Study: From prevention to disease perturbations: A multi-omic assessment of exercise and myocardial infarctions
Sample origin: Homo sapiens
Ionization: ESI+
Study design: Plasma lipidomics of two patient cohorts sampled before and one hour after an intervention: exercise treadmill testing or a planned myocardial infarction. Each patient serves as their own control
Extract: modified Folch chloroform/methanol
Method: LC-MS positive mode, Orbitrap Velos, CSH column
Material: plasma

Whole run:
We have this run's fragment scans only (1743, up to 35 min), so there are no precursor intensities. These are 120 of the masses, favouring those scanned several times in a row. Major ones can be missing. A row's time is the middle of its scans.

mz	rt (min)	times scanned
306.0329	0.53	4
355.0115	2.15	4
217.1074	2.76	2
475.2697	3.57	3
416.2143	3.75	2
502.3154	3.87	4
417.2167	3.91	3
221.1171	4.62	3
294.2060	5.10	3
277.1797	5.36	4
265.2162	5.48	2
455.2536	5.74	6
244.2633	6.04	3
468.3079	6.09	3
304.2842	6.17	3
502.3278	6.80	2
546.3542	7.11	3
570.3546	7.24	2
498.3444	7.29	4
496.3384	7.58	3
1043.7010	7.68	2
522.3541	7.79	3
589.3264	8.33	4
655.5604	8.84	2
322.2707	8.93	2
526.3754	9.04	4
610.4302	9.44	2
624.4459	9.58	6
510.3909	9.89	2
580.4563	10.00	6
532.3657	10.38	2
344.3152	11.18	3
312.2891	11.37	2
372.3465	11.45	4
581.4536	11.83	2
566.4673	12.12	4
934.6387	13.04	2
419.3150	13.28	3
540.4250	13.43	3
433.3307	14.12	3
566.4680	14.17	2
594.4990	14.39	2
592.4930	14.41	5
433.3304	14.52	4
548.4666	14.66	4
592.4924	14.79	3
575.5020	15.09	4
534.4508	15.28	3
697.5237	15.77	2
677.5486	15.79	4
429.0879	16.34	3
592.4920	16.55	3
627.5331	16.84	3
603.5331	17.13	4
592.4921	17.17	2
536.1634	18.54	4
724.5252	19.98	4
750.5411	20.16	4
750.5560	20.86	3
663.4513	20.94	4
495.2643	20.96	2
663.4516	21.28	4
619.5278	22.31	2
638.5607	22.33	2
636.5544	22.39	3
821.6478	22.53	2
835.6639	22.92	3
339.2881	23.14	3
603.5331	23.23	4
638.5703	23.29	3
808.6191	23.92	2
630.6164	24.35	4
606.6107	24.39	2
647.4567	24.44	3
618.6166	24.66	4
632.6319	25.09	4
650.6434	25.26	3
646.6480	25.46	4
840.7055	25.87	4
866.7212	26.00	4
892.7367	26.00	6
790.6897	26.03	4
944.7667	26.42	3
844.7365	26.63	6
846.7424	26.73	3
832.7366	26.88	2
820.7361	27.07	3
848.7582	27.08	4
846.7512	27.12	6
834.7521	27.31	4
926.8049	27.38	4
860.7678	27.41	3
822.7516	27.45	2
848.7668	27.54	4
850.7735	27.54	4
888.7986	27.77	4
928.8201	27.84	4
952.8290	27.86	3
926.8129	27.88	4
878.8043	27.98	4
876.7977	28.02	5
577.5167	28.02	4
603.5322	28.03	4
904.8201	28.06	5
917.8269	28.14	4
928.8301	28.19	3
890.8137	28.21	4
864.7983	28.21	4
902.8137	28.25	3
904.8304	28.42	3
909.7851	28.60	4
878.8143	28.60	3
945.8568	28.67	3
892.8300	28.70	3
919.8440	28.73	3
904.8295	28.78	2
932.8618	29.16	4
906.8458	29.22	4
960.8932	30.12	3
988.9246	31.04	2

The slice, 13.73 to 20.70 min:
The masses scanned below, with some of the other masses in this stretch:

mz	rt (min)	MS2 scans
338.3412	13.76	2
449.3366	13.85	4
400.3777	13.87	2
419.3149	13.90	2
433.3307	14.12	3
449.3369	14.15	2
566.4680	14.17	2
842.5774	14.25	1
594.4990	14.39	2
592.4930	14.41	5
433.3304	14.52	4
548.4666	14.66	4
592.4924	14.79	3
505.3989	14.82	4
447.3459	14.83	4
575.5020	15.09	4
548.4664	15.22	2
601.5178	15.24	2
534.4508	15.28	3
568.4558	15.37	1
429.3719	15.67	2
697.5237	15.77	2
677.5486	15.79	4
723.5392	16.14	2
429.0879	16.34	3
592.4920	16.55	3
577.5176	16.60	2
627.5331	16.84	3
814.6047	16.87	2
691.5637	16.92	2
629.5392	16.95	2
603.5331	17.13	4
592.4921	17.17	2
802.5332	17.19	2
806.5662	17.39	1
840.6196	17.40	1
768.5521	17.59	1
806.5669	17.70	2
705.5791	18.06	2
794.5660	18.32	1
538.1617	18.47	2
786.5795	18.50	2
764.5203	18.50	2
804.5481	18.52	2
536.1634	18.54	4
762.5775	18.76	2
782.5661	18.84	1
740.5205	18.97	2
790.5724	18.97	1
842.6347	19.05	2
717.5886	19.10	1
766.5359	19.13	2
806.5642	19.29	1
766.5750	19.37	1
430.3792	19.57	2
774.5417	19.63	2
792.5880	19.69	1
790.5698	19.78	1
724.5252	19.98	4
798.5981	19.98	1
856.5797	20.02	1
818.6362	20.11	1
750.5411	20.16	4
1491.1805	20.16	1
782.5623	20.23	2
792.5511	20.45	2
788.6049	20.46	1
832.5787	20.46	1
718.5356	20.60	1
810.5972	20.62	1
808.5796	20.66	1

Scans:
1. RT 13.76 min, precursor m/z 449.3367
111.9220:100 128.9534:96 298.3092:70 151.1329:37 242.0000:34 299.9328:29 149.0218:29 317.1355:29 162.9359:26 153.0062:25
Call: Ion formula probably C26H45N2O4+. This scan alone may not settle the call.

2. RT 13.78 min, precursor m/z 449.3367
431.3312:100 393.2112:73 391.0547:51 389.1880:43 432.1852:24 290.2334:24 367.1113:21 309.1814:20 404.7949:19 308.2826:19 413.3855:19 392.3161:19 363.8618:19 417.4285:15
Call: Ion formula probably C26H45N2O4+. This scan alone may not settle the call. Some main peaks are unassigned, so the spectrum may be mixed.

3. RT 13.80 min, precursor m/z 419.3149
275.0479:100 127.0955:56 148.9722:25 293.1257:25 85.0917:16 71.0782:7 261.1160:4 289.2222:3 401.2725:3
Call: Ion formula probably C26H43O4+. This scan alone may not settle the call. Some main peaks are unassigned, so the spectrum may be mixed.

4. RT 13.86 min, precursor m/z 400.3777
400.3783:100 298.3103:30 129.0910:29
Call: Ion formula probably C24H50NO3+. Estimated probability 0.74.
Assigned peaks:
- 129.0910: C7H13O2+
- 298.3103: C19H40NO+ loss of C5H10O2
- 400.3783: C24H50NO3+ (precursor)

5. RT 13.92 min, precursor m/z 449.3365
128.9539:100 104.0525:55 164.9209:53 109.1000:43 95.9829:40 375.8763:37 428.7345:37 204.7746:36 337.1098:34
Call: Ion formula probably C26H45N2O4+. This scan alone may not settle the call.

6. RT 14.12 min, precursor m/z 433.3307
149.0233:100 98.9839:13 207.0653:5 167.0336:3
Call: Ion C27H45O4+, likely [M+H]+ of C27H44O4; structure open. Estimated probability 0.75.
Ranked candidates for C27H44O4 [M+H]+:
- 0.10 2-O-decyl 1-O-nonyl benzene-1,2-dicarboxylate, CCCCCCCCCCOC(=O)c1ccccc1C(=O)OCCCCCCCCC
- 0.90 none of these
Assigned peaks:
- 149.0233: C8H5O3+
- 207.0653: C11H11O4+

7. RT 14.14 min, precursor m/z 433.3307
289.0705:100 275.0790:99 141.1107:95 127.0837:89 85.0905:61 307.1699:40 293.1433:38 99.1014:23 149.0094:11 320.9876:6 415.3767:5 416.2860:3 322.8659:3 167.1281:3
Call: Ion formula probably C27H45O4+. This scan alone may not settle the call. Some main peaks are unassigned, so the spectrum may be mixed.

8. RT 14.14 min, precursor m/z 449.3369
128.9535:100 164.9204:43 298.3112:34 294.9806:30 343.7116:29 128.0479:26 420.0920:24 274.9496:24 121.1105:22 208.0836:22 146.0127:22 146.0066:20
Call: Ion formula probably C26H45N2O4+. This scan alone may not settle the call.

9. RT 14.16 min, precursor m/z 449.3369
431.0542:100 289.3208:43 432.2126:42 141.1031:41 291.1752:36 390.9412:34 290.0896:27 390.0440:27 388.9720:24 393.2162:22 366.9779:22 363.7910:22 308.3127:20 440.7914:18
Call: Ion formula probably C26H45N2O4+. This scan alone may not settle the call. Some main peaks are unassigned, so the spectrum may be mixed.

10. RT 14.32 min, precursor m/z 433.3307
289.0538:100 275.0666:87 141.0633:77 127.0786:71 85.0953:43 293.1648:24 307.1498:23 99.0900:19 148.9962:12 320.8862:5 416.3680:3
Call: Ion formula probably C27H45O4+. This scan alone may not settle the call. Some main peaks are unassigned, so the spectrum may be mixed.

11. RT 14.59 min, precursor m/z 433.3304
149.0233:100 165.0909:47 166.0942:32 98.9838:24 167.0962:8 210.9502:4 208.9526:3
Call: Ion formula probably C27H45O4+. Estimated probability 0.58.
Ranked candidates for C27H44O4 [M+H]+:
- 0.16 2-O-decyl 1-O-nonyl benzene-1,2-dicarboxylate, CCCCCCCCCCOC(=O)c1ccccc1C(=O)OCCCCCCCCC
- 0.84 none of these
Assigned peaks:
- 149.0233: C8H5O3+
- 165.0909: C10H13O2+

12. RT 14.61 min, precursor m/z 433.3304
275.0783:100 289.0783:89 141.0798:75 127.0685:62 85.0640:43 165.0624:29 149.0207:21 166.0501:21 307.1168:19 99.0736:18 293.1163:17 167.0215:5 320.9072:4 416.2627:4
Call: Ion formula probably C27H45O4+. This scan alone may not settle the call. Some main peaks are unassigned, so the spectrum may be mixed.

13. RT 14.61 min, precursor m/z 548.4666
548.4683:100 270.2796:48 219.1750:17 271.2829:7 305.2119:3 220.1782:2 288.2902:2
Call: Tentative formulas, best first: C34H62NO4+, score 0.88. Under C34H62NO4+: peaks explained: 305.2119 C19H29O3+, 270.2796 C17H36NO+, 219.1750 C15H23O+.

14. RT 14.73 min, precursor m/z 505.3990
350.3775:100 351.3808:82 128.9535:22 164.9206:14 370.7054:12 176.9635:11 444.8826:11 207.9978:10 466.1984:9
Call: Ion formula probably C30H53N2O4+. This scan alone may not settle the call.

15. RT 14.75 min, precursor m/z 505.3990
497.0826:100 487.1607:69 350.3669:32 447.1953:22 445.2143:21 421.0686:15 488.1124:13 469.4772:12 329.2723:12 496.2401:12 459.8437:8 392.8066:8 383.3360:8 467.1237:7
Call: Ion formula probably C30H53N2O4+. This scan alone may not settle the call. Some main peaks are unassigned, so the spectrum may be mixed.

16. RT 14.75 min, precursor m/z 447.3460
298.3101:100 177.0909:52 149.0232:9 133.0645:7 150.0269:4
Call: Ion formula probably C28H47O4+. This scan alone may not settle the call.

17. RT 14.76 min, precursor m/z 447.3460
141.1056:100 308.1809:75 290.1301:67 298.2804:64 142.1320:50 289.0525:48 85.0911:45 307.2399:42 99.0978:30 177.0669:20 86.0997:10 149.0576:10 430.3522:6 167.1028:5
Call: Ion formula probably C28H47O4+. This scan alone may not settle the call. Some main peaks are unassigned, so the spectrum may be mixed.

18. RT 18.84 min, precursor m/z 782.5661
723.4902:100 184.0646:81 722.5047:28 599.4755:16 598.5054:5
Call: Ion formula probably C44H81NO8P+. This scan alone may not settle the call.

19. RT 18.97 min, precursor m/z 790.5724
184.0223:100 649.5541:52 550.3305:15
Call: Ion formula probably C46H81NO7P+.

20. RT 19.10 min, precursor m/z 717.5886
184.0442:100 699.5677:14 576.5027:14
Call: Ion C40H82N2O6P+, likely [M+H]+ of C40H81N2O6P; structure open. This scan alone may not settle the call. Estimated probability 0.79.

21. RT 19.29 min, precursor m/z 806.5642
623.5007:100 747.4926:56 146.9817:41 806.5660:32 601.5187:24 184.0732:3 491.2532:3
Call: Probably PC 36:3, C44H82NO8P, as [M+Na]+. Estimated probability 0.83.
Assigned peaks:
- 146.9817: C2H5NaO4P+
- 601.5187: C39H69O4+
- 747.4926: C41H73NaO8P+ loss of C3H9N
- 806.5660: C44H82NNaO8P+ (precursor)

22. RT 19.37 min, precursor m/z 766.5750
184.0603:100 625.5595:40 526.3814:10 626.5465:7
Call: Ion formula probably C44H81NO7P+. Estimated probability 0.87. Class: Glycerophospholipids. This scan alone may not settle the call.
Assigned peaks:
- 184.0603: C8H10NO4+

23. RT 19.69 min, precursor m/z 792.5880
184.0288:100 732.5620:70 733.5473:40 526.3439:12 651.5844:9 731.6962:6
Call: Ion formula probably C46H83NO7P+.

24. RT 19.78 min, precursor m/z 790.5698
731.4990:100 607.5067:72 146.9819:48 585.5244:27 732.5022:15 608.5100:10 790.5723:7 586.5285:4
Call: Ion C44H82NNaO7P+, likely [M+Na]+ of C44H82NO7P; structure open. Estimated probability 0.74.
Assigned peaks:
- 146.9819: C2H5NaO4P+
- 585.5244: C39H69O3+
- 731.4990: C41H73NaO7P+ loss of C3H9N
- 790.5723: C44H82NNaO7P+ (precursor)

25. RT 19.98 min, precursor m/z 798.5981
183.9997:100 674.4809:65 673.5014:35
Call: Ion formula probably C45H85NO8P+.
Assigned peaks:
- 183.9997: C3H7NO6P+

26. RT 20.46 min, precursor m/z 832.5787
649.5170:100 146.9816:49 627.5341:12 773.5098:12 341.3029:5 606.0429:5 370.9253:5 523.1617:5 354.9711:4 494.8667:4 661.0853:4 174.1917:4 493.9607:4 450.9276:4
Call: Ion formula probably C46H84NNaO8P+. This scan alone may not settle the call. Estimated probability 0.76.
Assigned peaks:
- 146.9816: C2H5NaO4P+
- 773.5098: C43H75NaO8P+ loss of C3H9N

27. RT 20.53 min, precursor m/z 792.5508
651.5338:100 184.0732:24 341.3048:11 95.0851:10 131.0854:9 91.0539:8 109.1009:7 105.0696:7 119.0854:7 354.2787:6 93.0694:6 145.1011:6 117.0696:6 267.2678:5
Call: Ion formula C45H79NO8P+; adduct and structure open. Estimated probability 1.00.
Assigned peaks:
- 91.0539: C7H7+
- 93.0694: C7H9+
- 95.0851: C7H11+
- 105.0696: C8H9+
- 109.1009: C8H13+
- 117.0696: C9H9+
- 119.0854: C9H11+
- 131.0854: C10H11+
- 145.1011: C11H13+
- 184.0732: C5H15NO4P+
- 267.2678: C18H35O+
- 341.3048: C21H41O3+
- 354.2787: C24H36NO+
- 651.5338: C43H71O4+ loss of C2H8NO4P

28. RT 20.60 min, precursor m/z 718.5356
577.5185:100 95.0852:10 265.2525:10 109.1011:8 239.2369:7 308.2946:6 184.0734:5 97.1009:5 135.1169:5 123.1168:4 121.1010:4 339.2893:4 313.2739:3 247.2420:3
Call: phosphatidylethanolamine; PE 34:1; C39H76NO8P; [M+H]+.
Assigned peaks:
- 95.0852: C7H11+
- 97.1009: C7H13+
- 109.1011: C8H13+
- 121.1010: C9H13+
- 123.1168: C9H15+
- 135.1169: C10H15+
- 239.2369: C16H31O+
- 265.2525: C18H33O+
- 308.2946: C20H38NO+
- 577.5185: C37H69O4+ loss of C2H8NO4P

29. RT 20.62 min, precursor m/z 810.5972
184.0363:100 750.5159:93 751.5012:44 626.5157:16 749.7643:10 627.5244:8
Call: Ion formula probably C46H85NO8P+. This scan alone may not settle the call.

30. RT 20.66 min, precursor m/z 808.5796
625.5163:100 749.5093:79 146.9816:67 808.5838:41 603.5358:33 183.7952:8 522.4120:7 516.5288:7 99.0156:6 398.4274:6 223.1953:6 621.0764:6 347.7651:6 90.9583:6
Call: Ion formula probably C44H84NNaO8P+. Estimated probability 0.64.
Assigned peaks:
- 90.9583: CO3P+
- 146.9816: C2H5NaO4P+
- 522.4120: C29H57NNaO5+
- 603.5358: C39H71O4+
- 749.5093: C41H75NaO8P+ loss of C3H9N
- 808.5838: C44H84NNaO8P+ (precursor)

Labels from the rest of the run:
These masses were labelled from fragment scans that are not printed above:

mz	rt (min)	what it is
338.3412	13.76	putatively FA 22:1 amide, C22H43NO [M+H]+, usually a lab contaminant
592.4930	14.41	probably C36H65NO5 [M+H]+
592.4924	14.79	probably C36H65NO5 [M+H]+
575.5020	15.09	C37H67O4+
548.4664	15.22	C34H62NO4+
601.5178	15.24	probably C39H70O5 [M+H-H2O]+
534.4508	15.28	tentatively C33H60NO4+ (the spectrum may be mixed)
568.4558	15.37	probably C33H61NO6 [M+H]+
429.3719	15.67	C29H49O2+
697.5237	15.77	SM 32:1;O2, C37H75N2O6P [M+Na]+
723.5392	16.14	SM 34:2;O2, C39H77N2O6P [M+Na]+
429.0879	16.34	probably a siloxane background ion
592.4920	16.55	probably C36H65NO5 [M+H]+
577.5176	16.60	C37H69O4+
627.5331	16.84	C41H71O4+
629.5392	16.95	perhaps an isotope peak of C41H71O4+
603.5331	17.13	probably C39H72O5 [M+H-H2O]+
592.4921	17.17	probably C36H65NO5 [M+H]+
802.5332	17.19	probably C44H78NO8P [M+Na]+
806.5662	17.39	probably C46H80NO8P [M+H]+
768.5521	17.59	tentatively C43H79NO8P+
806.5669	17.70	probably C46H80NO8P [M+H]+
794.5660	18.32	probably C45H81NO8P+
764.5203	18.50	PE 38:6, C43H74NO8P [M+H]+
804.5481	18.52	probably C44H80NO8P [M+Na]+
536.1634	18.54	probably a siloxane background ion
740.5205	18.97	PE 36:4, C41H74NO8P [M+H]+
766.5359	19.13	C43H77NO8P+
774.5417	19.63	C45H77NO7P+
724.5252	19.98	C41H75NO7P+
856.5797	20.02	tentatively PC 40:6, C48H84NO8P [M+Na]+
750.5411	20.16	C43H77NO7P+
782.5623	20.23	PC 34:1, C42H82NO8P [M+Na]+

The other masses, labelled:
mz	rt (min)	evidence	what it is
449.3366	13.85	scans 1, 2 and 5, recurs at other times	tentatively C26H45N2O4+ (perhaps background, or a peak's tail)
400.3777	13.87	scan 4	tentatively C24H50NO3+
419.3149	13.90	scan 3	tentatively C26H43O4+ (the spectrum may be mixed)
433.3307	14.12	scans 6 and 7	probably C27H44O4 [M+H]+
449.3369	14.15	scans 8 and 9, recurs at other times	tentatively C26H45N2O4+ (perhaps background, or a peak's tail)
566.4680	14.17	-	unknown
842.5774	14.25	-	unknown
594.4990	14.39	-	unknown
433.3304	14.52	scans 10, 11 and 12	tentatively C27H45O4+ (the spectrum may be mixed)
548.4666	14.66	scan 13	unknown
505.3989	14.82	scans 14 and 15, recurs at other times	tentatively C30H53N2O4+ (perhaps background, or a peak's tail)
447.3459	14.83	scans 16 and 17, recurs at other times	tentatively C28H47O4+ (perhaps background, or a peak's tail)
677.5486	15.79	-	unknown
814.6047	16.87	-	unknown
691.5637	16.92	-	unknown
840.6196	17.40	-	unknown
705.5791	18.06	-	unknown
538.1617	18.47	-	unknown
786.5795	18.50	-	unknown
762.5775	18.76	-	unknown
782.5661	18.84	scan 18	tentatively C44H81NO8P+
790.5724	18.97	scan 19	tentatively C46H81NO7P+
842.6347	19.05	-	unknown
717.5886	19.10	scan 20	probably C40H81N2O6P [M+H]+
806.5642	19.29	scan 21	likely PC 36:3, C44H82NO8P [M+Na]+
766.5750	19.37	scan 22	tentatively C44H81NO7P+
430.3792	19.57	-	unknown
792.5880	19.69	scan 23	tentatively C46H83NO7P+
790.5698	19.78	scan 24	probably C44H82NO7P [M+Na]+
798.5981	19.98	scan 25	tentatively C45H85NO8P+
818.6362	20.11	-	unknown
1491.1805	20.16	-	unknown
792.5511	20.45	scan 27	C45H79NO8P+
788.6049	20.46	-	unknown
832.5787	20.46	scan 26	tentatively C46H84NNaO8P+
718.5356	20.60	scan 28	PE 34:1, C39H76NO8P [M+H]+
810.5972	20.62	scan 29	tentatively C46H85NO8P+
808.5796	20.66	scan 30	tentatively C44H84NNaO8P+